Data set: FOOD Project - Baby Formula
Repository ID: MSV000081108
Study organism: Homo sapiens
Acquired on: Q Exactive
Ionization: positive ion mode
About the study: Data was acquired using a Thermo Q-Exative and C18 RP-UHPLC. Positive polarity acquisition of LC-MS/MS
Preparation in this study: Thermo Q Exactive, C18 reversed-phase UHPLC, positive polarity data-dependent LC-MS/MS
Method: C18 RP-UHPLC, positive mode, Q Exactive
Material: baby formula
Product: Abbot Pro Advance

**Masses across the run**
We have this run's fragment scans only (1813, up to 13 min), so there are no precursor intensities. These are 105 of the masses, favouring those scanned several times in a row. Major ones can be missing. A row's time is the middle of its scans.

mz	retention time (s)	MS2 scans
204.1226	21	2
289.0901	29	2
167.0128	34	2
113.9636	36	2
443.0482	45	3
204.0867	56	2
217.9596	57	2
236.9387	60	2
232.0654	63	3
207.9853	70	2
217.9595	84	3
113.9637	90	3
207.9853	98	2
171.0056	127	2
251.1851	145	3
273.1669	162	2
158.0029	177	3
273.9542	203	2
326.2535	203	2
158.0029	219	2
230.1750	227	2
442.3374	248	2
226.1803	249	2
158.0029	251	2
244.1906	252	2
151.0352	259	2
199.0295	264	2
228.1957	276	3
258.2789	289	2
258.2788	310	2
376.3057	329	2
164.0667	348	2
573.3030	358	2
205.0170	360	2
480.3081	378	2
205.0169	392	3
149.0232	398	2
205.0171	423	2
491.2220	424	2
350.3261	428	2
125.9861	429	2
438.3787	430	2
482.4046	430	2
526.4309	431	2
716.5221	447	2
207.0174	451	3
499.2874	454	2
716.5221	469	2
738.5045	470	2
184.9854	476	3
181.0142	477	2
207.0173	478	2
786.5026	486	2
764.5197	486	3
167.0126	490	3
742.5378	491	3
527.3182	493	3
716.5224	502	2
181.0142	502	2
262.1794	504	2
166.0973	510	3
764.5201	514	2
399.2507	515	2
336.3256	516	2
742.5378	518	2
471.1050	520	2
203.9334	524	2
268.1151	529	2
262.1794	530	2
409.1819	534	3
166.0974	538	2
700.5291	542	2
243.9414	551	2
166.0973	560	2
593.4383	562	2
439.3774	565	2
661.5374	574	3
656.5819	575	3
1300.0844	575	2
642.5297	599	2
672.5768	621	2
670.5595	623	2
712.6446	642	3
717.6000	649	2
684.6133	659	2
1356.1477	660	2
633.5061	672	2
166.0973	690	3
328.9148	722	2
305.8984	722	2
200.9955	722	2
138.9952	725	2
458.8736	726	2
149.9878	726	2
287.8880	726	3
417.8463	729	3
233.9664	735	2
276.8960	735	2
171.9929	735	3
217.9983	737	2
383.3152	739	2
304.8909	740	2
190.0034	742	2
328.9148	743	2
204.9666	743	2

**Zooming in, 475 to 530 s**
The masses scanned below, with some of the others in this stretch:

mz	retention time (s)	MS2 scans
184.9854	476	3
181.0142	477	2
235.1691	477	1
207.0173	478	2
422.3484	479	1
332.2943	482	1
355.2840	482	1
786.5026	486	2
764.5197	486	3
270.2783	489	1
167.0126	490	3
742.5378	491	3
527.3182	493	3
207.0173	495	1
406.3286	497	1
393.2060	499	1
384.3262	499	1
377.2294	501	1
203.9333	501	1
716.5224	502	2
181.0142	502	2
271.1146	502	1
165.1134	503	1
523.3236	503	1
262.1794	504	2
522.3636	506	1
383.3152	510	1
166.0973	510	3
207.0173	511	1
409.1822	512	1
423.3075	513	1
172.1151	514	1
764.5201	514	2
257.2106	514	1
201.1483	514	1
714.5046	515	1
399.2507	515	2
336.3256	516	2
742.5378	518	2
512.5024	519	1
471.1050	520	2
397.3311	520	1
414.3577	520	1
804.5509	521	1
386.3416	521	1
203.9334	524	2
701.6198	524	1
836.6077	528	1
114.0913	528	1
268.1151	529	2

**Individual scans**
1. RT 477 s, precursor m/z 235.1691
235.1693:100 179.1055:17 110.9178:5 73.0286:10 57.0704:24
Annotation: Precursor loses C4H8 to 179.1055. Tentatively 3,5-Ditert-butyl-4-hydroxybenzaldehyde, CC(C)(C)c1cc(C=O)cc(C(C)(C)C)c1O or a related isomer (C15H22O2, [M+H]+).
Chance of each structure for C15H22O2 [M+H]+:
- 3,5-Ditert-butyl-4-hydroxybenzaldehyde, CC(C)(C)c1cc(C=O)cc(C(C)(C)C)c1O: 0.42
- 3,5-Di-tert-butylsalicylaldehyde, CC(C)(C)c1cc(C=O)c(O)c(C(C)(C)C)c1: 0.13
- something else: 0.45

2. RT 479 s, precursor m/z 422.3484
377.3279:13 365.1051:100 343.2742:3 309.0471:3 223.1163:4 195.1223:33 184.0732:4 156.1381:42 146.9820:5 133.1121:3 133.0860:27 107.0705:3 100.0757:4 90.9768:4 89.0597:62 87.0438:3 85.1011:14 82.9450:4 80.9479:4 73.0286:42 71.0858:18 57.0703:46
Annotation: Precursor loses CH3NO to 377.3279. Composition C22H48NO6+; not identified further.

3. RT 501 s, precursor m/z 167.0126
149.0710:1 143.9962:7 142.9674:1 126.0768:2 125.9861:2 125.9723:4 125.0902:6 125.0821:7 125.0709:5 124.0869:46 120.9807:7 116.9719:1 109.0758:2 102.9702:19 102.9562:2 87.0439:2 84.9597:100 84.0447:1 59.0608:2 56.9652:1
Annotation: Reads as calcium adduct ion (CaC5H7N2O2+).

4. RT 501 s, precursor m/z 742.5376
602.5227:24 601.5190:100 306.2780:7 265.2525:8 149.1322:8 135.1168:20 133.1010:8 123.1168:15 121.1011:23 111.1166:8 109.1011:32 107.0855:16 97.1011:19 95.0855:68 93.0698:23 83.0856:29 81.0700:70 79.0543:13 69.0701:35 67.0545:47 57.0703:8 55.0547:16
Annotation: Fragments are those of a phosphatidylethanolamine. Mass fits PE 36:3, C41H76NO8P, as [M+H]+. Only the total of carbons and double bonds is known.

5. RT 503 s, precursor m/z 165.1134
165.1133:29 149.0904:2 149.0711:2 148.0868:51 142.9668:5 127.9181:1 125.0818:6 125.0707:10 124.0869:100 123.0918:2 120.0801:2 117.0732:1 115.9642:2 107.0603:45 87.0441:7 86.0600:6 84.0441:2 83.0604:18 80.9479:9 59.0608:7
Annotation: Fragment formulas: 148.0868 C8H10N3+, 125.0818 C5H9N4+, 124.0869 C6H10N3+, 107.0603 C6H7N2+, 83.0604 C4H7N2+, 59.0608 C2H7N2+. Composition C8H13N4+; not identified further.

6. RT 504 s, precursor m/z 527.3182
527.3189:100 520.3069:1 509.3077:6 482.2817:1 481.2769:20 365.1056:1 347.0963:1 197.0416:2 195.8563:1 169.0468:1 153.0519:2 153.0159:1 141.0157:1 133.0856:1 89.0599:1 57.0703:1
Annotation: Peaks explained: 509.3077 C26H46NaO8+, 481.2769 C24H42NaO8+, 197.0416 C7H10NaO5+, 153.0519 C6H10NaO3+, 89.0599 C4H9O2+. C26H48NaO9+; most likely C26H48O9 as [M+Na]+. No structure assigned.

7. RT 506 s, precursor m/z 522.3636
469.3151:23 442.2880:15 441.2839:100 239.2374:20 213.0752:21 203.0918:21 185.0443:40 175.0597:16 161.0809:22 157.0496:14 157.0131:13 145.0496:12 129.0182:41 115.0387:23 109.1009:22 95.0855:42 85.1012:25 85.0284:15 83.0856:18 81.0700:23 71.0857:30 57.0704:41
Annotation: Fragment formulas: 441.2839 C24H41O7+, 129.0182 C5H5O4+, 95.0855 C7H11+, 57.0704 C4H9+. C26H52NO9+; most likely C26H48O9 as [M+NH4]+. No structure assigned.

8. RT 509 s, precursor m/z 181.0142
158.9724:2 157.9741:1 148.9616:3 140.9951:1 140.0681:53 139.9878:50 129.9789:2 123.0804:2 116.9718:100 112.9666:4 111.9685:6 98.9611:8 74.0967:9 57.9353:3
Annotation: Reads as inorganic or metal-containing ion.

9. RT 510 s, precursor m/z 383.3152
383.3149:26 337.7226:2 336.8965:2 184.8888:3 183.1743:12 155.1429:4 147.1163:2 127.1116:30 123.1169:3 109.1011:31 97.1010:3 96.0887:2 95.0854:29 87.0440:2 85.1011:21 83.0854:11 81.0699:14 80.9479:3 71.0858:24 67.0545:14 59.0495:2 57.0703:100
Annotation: Tentative composition C23H43O4+.

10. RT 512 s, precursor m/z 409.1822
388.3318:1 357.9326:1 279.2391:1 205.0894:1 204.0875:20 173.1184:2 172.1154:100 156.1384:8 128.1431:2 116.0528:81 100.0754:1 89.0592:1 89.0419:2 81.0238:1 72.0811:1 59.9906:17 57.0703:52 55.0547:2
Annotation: Low-mass fragments fit 156.1384 C9H18NO+, 57.0703 C4H9+. No formula scored well. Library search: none.

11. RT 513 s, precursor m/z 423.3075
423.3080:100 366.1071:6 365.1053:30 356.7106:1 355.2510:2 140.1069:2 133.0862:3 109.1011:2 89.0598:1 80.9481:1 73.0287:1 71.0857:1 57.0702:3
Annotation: Low-mass fragments fit 140.1069 C8H14NO+, 133.0862 C6H13O3+, 109.1011 C8H13+, 89.0598 C4H9O2+, 57.0702 C4H9+. No formula scored well. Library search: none.

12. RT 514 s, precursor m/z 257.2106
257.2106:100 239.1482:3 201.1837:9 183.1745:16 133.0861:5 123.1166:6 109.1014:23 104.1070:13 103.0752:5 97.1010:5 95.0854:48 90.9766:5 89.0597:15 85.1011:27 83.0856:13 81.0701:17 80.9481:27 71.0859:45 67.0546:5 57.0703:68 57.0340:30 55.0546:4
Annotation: Assigned product ions: 95.0854 C7H11+, 71.0859 C5H11+, 57.0703 C4H9+. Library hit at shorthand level: MG 12:0 | C15H30O4 | [M+H-H2O]+. Branching and the place of the chain on the backbone are not determined.

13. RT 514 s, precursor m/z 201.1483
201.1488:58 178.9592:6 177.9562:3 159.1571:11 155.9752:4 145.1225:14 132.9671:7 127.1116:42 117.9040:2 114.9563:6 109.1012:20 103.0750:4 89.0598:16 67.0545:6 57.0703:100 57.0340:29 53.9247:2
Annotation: Composition C11H21O3+; not identified further.

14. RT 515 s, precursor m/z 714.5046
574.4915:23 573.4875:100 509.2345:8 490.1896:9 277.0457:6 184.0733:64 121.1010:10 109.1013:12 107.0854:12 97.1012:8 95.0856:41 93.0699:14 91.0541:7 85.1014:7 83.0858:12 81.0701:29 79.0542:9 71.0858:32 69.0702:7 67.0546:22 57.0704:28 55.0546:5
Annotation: Fragments: 573.4875 C37H65O4+, 184.0733 C5H15NO4P+, 95.0856 C7H11+, 81.0701 C6H9+, 71.0858 C5H11+, 57.0704 C4H9+. Composition C39H73NO8P+; not identified further. Likely class: Glycerophospholipids.

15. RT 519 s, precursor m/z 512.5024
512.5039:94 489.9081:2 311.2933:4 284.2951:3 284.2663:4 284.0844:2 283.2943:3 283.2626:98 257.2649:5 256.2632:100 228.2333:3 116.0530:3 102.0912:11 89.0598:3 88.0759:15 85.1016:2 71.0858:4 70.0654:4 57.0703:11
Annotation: Composition C32H66NO3+; not identified further.

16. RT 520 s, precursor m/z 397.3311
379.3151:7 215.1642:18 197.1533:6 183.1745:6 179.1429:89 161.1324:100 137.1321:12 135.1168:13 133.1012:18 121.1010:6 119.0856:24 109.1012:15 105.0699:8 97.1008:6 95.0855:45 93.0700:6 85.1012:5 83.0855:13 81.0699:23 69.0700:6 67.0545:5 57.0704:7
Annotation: Composition C24H45O4+; not identified further.

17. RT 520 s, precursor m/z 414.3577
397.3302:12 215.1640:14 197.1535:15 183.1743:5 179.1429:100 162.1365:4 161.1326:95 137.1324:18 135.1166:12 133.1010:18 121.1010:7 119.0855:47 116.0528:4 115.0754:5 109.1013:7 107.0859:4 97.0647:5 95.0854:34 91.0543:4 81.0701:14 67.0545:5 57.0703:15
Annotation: Composition C24H48NO4+; not identified further.

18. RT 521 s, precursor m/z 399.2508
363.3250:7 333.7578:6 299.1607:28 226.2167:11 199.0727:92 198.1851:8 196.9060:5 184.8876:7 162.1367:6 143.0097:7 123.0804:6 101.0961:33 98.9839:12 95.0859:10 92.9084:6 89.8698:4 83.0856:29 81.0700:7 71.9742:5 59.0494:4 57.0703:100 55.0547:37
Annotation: Fragment formulas: 299.1607 C12H28O6P+, 199.0727 C6H16O5P+, 101.0961 C6H13O+, 83.0856 C6H11+, 57.0703 C4H9+, 55.0547 C4H7+. Composition C18H40O7P+; not identified further.

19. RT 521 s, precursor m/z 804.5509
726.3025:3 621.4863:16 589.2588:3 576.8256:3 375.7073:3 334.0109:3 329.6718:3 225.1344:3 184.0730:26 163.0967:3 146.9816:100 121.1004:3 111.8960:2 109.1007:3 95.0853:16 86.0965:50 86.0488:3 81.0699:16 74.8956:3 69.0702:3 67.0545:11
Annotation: Fragments: 146.9816 C2H5NaO4P+, 86.0965 C5H12N+. Tentative composition C44H80NNaO8P+. Likely class: Glycerophospholipids.

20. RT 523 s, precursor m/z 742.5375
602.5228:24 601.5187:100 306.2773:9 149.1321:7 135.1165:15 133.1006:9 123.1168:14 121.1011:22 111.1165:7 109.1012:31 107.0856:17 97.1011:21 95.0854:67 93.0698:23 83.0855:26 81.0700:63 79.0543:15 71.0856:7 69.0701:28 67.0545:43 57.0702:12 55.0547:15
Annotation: [M+H]+ of PE 36:3, C41H76NO8P (rule-based lipid annotation).

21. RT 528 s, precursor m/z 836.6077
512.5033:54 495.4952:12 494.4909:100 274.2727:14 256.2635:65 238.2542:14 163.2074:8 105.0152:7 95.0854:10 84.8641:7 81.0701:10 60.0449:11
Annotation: Precursor loses C12H20O10 to 512.5033. Assigned ions: 512.5033 C32H66NO3+, 494.4909 C32H64NO2+, 274.2727 C16H36NO2+, 256.2635 C16H34NO+, 95.0854 C7H11+, 60.0449 C2H6NO+. Probably Hex2Cer 32:0;O2, C44H85NO13, as [M+H]+.

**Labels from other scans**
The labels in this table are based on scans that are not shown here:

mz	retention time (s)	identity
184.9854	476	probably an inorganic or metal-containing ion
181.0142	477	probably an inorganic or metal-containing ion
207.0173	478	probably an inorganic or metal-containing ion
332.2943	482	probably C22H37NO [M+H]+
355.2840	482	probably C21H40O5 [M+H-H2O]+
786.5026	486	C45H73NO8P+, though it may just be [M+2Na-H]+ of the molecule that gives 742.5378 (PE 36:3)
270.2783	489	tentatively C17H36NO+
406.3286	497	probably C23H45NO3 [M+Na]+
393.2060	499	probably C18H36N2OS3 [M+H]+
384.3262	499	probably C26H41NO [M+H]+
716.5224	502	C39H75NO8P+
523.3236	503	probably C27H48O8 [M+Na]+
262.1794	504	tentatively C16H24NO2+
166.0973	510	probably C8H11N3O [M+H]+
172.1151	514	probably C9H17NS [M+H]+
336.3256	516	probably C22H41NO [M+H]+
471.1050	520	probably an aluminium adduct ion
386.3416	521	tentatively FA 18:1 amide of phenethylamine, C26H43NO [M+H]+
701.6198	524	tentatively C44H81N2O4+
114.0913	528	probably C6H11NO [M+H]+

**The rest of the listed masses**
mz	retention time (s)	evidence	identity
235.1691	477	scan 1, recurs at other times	tentatively 3,5-Ditert-butyl-4-hydroxybenzaldehyde or an isomer, C15H22O2 [M+H]+, usually a lab contaminant (perhaps background, or a peak's tail)
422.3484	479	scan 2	C22H48NO6+
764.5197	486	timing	probably [M+Na]+ of the molecule that gives 742.5378 (PE 36:3)
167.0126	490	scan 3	probably a calcium adduct ion
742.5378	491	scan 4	PE 36:3, C41H76NO8P [M+H]+
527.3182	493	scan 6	probably C26H48O9 [M+Na]+
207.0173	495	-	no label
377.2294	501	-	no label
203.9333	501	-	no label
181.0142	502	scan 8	probably an inorganic or metal-containing ion
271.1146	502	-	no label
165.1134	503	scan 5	C8H13N4+
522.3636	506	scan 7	probably C26H48O9 [M+NH4]+
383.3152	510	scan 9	tentatively C23H43O4+
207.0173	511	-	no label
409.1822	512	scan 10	no label
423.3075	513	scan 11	no label
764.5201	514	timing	probably [M+Na]+ of the molecule that gives 742.5378 (PE 36:3)
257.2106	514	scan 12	putatively MG 12:0, C15H30O4 [M+H-H2O]+
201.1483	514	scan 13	C11H21O3+
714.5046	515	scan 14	C39H73NO8P+
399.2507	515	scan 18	C18H40O7P+
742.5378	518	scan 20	PE 36:3, C41H76NO8P [M+H]+
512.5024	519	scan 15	C32H66NO3+
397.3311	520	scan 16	C24H45O4+
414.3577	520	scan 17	C24H48NO4+
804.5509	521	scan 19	tentatively C44H80NNaO8P+
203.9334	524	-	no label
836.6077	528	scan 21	likely Hex2Cer 32:0;O2, C44H85NO13 [M+H]+
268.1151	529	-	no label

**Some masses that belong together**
- At 491 s, 2 masses probably come from one molecule, PE 36:3 (C41H76NO8P): 742.5378 [M+H]+ and 764.5197 [M+Na]+.
- At 518 s, 2 masses probably come from one molecule, PE 36:3 (C41H76NO8P): 742.5378 [M+H]+ and 764.5201 [M+Na]+.